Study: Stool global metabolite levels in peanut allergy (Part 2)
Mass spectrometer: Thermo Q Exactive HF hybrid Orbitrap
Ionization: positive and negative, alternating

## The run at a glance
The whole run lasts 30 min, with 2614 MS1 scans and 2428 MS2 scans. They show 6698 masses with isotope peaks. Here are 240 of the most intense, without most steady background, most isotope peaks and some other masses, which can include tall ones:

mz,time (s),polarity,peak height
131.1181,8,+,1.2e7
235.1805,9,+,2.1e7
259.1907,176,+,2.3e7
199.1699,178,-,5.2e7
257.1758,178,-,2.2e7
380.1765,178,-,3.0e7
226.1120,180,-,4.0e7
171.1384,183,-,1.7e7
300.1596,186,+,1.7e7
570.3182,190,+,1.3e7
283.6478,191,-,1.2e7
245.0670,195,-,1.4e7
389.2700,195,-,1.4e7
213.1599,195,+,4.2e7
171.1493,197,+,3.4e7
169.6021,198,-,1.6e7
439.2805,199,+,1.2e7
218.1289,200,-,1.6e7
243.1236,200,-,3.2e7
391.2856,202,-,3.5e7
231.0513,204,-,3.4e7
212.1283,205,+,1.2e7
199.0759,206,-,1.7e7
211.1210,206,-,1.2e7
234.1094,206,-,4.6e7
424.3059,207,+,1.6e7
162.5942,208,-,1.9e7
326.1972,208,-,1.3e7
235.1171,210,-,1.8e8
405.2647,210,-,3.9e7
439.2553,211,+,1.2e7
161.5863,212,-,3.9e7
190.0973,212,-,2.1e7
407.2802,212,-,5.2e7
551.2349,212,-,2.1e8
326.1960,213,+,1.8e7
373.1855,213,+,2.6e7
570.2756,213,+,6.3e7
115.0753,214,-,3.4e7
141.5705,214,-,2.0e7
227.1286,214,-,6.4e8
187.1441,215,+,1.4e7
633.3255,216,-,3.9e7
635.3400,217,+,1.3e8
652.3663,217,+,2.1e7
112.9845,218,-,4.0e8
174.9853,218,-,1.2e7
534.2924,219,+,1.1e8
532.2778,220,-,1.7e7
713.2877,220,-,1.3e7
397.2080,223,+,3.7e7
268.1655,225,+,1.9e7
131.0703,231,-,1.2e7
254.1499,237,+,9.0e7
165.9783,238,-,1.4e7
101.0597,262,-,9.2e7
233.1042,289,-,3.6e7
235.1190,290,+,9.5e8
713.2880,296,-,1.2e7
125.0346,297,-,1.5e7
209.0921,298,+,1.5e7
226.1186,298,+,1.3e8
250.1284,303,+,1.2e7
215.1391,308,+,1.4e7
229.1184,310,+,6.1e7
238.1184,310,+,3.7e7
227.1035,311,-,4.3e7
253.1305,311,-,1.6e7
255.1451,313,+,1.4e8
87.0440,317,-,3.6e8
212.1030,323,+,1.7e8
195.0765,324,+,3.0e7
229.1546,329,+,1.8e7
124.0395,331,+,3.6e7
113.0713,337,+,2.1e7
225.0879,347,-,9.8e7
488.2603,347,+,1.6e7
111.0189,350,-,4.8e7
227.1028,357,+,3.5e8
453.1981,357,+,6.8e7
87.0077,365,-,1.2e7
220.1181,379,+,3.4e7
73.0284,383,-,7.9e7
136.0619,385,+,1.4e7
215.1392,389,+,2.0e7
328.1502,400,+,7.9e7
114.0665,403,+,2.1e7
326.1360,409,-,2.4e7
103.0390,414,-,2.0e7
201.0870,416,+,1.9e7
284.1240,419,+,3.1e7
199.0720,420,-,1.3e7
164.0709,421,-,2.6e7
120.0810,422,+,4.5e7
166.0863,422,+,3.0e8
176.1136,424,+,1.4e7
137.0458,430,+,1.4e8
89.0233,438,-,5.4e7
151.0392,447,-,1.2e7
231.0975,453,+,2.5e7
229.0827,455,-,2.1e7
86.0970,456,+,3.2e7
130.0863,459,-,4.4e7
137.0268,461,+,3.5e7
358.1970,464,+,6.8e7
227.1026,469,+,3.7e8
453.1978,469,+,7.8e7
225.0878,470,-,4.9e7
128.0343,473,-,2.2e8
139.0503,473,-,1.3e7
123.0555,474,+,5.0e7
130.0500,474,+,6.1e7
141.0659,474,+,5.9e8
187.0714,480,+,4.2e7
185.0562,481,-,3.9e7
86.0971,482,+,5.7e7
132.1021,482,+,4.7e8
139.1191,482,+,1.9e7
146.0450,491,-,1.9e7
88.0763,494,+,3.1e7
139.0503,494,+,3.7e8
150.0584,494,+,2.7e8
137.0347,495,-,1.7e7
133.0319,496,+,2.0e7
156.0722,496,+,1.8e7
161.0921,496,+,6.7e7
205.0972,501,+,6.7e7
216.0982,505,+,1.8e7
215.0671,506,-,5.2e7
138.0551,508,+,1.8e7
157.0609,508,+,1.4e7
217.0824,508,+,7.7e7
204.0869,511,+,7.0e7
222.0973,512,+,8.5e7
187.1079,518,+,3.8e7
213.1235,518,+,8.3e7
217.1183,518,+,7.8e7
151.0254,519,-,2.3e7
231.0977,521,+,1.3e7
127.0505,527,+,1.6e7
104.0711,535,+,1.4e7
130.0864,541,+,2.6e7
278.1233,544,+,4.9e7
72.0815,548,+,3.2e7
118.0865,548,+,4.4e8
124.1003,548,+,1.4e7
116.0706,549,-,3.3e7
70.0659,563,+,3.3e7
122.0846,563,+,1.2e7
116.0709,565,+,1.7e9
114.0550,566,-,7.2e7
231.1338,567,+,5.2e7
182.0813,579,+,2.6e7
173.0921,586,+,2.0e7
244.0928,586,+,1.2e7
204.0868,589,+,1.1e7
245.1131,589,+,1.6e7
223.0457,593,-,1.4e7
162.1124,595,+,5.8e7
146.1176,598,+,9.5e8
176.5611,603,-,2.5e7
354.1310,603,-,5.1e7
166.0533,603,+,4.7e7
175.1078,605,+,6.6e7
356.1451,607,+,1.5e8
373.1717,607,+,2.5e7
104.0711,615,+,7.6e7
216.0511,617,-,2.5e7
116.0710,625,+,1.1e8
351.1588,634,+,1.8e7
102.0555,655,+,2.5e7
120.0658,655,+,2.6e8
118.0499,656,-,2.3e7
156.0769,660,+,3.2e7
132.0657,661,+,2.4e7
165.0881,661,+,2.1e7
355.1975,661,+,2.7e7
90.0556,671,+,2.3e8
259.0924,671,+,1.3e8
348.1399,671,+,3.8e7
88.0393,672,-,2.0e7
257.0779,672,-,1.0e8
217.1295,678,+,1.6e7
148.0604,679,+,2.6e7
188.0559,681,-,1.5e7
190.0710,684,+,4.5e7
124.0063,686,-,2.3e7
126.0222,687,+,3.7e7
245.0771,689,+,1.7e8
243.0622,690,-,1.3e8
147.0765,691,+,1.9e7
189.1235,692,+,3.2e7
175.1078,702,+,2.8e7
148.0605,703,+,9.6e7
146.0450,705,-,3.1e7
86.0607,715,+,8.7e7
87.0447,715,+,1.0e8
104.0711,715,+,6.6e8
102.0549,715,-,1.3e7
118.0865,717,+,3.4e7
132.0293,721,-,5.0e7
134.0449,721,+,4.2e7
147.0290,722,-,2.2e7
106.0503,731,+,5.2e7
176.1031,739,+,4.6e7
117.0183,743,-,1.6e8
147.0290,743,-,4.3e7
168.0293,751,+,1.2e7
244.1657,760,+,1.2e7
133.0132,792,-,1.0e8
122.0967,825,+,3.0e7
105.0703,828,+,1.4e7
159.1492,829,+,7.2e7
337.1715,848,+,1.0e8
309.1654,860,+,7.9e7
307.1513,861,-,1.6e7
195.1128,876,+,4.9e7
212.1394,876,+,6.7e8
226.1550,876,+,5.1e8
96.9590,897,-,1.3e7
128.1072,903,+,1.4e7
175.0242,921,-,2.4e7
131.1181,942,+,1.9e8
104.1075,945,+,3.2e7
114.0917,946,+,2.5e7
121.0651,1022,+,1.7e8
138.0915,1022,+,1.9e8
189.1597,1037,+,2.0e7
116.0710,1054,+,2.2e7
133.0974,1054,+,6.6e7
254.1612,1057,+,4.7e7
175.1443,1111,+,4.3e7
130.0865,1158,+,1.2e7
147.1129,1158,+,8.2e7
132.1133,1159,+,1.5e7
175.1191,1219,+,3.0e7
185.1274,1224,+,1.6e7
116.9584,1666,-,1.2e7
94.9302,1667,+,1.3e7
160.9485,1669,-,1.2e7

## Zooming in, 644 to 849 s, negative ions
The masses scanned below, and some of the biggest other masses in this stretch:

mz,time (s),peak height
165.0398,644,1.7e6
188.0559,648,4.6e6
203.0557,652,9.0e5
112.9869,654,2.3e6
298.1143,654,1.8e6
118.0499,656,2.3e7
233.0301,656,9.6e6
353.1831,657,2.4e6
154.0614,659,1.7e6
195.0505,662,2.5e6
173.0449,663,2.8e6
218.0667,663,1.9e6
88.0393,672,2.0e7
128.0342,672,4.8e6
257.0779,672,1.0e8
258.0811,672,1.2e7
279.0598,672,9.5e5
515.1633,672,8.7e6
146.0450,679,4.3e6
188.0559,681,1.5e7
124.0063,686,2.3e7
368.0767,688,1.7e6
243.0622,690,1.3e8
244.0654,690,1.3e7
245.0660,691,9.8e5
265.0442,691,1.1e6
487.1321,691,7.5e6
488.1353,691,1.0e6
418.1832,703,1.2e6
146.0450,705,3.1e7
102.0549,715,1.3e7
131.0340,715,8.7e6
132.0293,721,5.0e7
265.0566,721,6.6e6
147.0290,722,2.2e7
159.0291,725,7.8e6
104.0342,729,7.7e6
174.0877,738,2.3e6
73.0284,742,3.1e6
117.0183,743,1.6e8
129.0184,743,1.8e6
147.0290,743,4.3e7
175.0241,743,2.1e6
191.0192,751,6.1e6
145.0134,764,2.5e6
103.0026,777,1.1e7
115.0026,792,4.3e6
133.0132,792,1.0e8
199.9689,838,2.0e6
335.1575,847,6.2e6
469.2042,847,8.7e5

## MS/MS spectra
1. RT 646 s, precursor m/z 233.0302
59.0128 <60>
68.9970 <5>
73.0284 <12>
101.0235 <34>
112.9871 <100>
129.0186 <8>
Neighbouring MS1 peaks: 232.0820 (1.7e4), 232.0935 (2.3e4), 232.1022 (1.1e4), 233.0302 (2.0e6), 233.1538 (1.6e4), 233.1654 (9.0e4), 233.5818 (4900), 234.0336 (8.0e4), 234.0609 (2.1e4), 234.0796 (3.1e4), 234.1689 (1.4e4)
Likely formula C8H10O8 ([M-H]-, ion C8H9O8-).

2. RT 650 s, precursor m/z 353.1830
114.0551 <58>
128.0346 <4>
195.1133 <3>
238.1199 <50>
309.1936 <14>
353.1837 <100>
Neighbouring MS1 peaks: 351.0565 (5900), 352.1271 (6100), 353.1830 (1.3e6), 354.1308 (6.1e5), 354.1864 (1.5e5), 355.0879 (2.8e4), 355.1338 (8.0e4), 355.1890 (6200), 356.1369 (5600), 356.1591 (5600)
Best ion formula, uncertain: C16H25N4O5-. (p = 0.52).
Assigned peaks: 128.0346 = C5H6NO3-; 195.1133 = C10H15N2O2-; 238.1199 = C11H16N3O3-; 309.1936 = C15H25N4O3- (CO2 lost); 353.1837 = precursor

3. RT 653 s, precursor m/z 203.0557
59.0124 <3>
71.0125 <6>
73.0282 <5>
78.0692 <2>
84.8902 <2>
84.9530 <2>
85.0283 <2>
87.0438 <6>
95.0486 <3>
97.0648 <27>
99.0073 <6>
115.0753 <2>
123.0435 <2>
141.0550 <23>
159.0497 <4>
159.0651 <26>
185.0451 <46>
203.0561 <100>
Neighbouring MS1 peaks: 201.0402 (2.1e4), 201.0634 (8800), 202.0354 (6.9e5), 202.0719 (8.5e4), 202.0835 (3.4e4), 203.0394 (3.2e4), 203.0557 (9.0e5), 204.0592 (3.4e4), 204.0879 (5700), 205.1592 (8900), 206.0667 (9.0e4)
Likely formula C8H12O6 ([M-H]-, ion C8H11O6-).

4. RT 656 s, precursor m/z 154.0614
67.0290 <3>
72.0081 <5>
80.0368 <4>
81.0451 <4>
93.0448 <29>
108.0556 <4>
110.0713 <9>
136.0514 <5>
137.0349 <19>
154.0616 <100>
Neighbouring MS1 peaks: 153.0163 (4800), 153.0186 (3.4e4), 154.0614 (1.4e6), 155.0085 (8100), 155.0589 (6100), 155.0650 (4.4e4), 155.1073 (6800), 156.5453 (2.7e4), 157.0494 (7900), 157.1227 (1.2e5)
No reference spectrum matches. No confident formula. Mass differences fit NH3 to 137.0349, H2O to 136.0514, CO2 to 110.0713, CH2O2 to 108.0556.

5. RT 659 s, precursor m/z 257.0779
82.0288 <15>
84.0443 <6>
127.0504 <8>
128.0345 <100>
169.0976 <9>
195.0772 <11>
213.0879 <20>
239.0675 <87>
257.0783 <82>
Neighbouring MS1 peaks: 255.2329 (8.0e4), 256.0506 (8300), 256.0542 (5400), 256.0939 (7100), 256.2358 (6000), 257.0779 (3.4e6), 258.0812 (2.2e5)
Possibly a dimer of the ion at 128.0345. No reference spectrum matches. No confident formula. Mass differences fit H2O to 239.0675, CO2 to 213.0879, C5H7NO3 to 128.0345.

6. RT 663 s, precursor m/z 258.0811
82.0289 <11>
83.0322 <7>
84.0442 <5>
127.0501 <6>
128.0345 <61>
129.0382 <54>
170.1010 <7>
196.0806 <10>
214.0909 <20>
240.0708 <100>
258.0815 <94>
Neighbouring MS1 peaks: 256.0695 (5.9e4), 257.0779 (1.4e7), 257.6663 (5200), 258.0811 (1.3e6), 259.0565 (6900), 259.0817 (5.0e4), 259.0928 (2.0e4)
Best ion formula, uncertain: C10H13N2O6-. What was isolated is the M+1 isotope of that ion.

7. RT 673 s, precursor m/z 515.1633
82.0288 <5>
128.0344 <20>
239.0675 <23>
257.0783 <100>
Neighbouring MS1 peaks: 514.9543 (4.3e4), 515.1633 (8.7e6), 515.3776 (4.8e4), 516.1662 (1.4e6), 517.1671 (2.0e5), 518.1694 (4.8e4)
Ion formula C20H27N4O12-; adduct and structure open. (p = 0.98). Class: Carboxylic acids and derivatives. Another ion of the same compound would help confirm this.
Assigned peaks: 239.0675 = C10H11N2O5-; 257.0783 = C10H13N2O6-

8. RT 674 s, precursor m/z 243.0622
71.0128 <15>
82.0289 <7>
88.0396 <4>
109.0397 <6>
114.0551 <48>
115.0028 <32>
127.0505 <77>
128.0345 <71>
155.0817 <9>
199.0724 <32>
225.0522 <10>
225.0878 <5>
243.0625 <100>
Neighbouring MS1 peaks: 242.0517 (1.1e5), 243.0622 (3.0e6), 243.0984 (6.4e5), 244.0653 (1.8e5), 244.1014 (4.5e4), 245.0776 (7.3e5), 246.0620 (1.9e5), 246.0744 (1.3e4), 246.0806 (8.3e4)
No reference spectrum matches. No confident formula. Mass differences fit H2O to 225.0522, CO2 to 199.0724.

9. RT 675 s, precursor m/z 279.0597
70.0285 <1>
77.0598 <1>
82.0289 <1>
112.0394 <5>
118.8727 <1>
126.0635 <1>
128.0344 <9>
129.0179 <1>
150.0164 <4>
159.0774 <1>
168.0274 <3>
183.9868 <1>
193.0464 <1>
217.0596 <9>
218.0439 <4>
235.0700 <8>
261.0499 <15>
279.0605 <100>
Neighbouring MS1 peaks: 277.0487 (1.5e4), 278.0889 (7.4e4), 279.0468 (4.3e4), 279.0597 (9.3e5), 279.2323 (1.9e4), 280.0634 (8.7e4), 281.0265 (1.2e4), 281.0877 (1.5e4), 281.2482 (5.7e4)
Tentatively PyroGlu-Glu, O=C(O)CCC(NC(=O)C1CCC(=O)N1)C(=O)O or a related isomer (C10H14N2O6, [M+Na-2H]-). (p = 0.65). Class: Carboxylic acids and derivatives. Another ion of the same compound would help confirm this.
Assigned peaks: 129.0179 = C3H6NaO4-; 159.0774 = C6H11N2O3-; 168.0274 = C5H7NNaO4-; 183.9868 = C4H3NNaO6- (C6H9N lost); 193.0464 = C5H9N2O6- (C5H3Na lost); 217.0596 = C9H10N2NaO3- (CH2O3 lost); 218.0439 = C9H9NNaO4- (CH3NO2 lost); 235.0700 = C9H12N2NaO4- (CO2 lost); 261.0499 = C10H10N2NaO5- (H2O lost); 279.0605 = precursor

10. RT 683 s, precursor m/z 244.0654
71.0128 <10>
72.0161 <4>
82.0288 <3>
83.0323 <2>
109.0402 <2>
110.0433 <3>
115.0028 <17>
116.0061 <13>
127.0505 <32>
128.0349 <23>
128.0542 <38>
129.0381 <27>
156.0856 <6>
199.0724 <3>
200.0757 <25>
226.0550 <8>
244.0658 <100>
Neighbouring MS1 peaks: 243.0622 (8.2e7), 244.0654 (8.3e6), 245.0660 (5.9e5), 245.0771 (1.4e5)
Ion formula C9H11N2O6-; adduct and structure open. What was isolated is the M+1 isotope of that ion.

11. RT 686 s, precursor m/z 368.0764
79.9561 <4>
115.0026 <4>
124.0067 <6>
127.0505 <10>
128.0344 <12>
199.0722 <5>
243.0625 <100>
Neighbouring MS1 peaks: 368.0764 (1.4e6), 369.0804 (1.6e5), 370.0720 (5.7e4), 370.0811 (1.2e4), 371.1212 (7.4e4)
Likely formula C11H19N3O9S ([M-H]-, ion C11H18N3O9S-). (p = 0.78).
Assigned peaks: 124.0067 = C2H6NO3S-; 199.0722 = C8H11N2O4-; 243.0625 = C9H11N2O6-

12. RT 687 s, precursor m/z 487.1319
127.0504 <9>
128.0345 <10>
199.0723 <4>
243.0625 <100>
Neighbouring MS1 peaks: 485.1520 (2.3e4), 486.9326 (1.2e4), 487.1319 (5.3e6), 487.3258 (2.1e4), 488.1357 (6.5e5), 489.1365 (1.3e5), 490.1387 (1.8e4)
Ion formula C18H23N4O12-; adduct and structure open. Another ion of the same compound would help confirm this. (p = 0.97).
Assigned peaks: 199.0723 = C8H11N2O4-; 243.0625 = C9H11N2O6-

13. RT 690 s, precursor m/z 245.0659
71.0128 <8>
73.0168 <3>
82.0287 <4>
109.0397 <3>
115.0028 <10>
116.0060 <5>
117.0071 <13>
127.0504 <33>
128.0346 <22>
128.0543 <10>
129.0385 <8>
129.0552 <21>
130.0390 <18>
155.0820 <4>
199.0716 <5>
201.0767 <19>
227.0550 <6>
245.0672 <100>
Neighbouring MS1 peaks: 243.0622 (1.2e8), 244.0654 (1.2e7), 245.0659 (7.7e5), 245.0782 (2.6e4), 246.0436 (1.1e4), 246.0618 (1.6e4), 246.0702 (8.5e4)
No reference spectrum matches. No confident formula. Mass differences fit H2O to 227.0550, CO2 to 201.0767.

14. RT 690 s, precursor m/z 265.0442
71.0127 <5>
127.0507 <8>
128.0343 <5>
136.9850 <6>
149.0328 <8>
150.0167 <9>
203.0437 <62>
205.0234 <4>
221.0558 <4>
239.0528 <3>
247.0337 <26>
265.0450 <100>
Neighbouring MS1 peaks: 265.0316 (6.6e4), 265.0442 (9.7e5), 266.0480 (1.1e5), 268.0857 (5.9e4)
[M+Na-2H]- of C9H12N2O6; probably PyroGlu-Asp, O=C(O)CC(NC(=O)C1CCC(=O)N1)C(=O)O or a near isomer. Another ion of the same compound would help confirm this. (p = 0.71).
Assigned peaks: 127.0507 = C5H7N2O2-; 149.0328 = C5H6N2NaO2-; 150.0167 = C5H5NNaO3-; 203.0437 = C8H8N2NaO3- (CH2O3 lost); 205.0234 = C7H6N2NaO4- (C2H4O2 lost); 247.0337 = C9H8N2NaO5- (H2O lost); 265.0450 = precursor

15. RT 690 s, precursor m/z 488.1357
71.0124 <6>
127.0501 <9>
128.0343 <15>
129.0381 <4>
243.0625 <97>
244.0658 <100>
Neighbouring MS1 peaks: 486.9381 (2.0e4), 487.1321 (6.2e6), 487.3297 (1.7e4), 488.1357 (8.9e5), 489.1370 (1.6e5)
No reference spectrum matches. No confident formula.

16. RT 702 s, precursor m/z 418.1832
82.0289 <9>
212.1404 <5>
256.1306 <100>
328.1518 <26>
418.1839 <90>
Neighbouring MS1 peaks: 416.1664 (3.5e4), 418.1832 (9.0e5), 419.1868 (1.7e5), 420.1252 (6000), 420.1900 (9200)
Best ion formula, uncertain: C17H28N3O9-. (p = 0.54).
Assigned peaks: 212.1404 = C10H18N3O2-; 256.1306 = C11H18N3O4-; 328.1518 = C14H22N3O6- (C3H6O3 lost); 418.1839 = precursor

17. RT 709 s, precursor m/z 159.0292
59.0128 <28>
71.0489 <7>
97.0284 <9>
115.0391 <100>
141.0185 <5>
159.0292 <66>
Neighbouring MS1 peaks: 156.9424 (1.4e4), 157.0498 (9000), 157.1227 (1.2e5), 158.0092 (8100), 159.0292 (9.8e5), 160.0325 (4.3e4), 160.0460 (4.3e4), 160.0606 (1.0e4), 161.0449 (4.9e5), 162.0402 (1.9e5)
Ion formula C6H7O5-; adduct and structure open.

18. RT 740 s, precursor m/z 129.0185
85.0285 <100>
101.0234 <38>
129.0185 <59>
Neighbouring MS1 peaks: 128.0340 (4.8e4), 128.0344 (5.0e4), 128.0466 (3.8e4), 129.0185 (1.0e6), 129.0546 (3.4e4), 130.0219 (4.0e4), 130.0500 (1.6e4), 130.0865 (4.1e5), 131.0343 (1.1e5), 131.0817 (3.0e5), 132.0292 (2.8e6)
Likely formula C5H6O4 ([M-H]-, ion C5H5O4-).

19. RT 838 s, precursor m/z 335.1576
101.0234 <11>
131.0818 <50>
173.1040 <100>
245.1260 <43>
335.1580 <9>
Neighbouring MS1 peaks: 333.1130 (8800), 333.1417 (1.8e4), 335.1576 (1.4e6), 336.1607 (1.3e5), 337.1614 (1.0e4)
Likely formula C12H24N4O7 ([M-H]-, ion C12H23N4O7-). (p = 0.95). Class: Carboxylic acids and derivatives.
Structure candidates for C12H24N4O7 [M-H]-, most likely first: NC(N)=NCCCC(NCC(=O)C(O)C(O)C(O)CO)C(=O)O (9%); NC(N)=NCCCC(N)C(=O)OCC(=O)C(O)C(O)C(O)CO (9%); N2-Fructopyranosylarginine, N=C(N)NCCCC(NCC1(O)OCC(O)C(O)C1O)C(=O)O (3%); something else (79%)
Assigned peaks: 173.1040 = C6H13N4O2-; 245.1260 = C9H17N4O4- (C3H6O3 lost); 335.1580 = precursor

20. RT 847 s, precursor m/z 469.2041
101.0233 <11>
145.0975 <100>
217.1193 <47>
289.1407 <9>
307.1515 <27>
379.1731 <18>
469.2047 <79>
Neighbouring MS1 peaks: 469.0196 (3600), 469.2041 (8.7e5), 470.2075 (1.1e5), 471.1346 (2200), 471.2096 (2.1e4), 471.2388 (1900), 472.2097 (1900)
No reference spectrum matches. No confident formula. Mass differences fit C6H10O5 to 307.1515, C12H20O10 to 145.0975.

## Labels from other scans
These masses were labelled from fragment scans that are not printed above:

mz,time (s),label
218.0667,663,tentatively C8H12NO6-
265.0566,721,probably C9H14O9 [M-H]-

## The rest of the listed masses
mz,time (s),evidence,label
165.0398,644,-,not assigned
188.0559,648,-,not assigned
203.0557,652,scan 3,probably C8H12O6 [M-H]-
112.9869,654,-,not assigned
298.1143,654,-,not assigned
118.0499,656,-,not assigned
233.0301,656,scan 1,probably C8H10O8 [M-H]-
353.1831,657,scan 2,tentatively C16H25N4O5-
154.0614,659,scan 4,not assigned
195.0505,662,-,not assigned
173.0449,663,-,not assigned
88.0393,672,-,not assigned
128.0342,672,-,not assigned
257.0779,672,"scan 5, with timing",probably [M-H]- of the molecule that gives 279.0598 (tentatively PyroGlu-Glu or an isomer)
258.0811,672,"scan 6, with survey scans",probably an isotope peak of 257.0779
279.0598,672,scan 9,"tentatively PyroGlu-Glu or an isomer, C10H14N2O6 [M+Na-2H]-"
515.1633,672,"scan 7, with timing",probably [2M-H]- of the molecule that gives 279.0598 (tentatively PyroGlu-Glu or an isomer)
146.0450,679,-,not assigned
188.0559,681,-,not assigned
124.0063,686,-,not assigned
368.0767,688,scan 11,probably C11H19N3O9S [M-H]-
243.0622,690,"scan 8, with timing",probably [M-H]- of the molecule that gives 265.0442 (likely PyroGlu-Asp or an isomer)
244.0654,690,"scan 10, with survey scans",probably an isotope peak of 243.0622
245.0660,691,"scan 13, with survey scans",probably an isotope peak of 243.0622
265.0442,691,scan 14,"likely PyroGlu-Asp or an isomer, C9H12N2O6 [M+Na-2H]-"
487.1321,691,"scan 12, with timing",probably [2M-H]- of the molecule that gives 265.0442 (likely PyroGlu-Asp or an isomer)
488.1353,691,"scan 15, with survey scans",probably an isotope peak of 487.1321
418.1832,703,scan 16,tentatively C17H28N3O9-
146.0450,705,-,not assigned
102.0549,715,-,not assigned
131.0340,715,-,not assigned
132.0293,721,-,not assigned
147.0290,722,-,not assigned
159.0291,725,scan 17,probably C6H7O5-
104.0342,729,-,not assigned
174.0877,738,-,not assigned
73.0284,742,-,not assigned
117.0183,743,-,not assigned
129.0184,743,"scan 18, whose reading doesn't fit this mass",not assigned
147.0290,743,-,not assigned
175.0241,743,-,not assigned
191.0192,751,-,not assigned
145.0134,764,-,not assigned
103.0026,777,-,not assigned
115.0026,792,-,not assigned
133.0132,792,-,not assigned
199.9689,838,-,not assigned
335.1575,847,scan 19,probably C12H24N4O7 [M-H]-
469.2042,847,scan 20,not assigned

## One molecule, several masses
- At 672 s, 3 masses probably come from one molecule, tentatively PyroGlu-Glu or an isomer (C10H14N2O6): 279.0598 [M+Na-2H]-, 257.0779 [M-H]- and 515.1633 [2M-H]-.
- At 691 s, 3 masses probably come from one molecule, likely PyroGlu-Asp or an isomer (C9H12N2O6): 265.0442 [M+Na-2H]-, 243.0622 [M-H]- and 487.1321 [2M-H]-.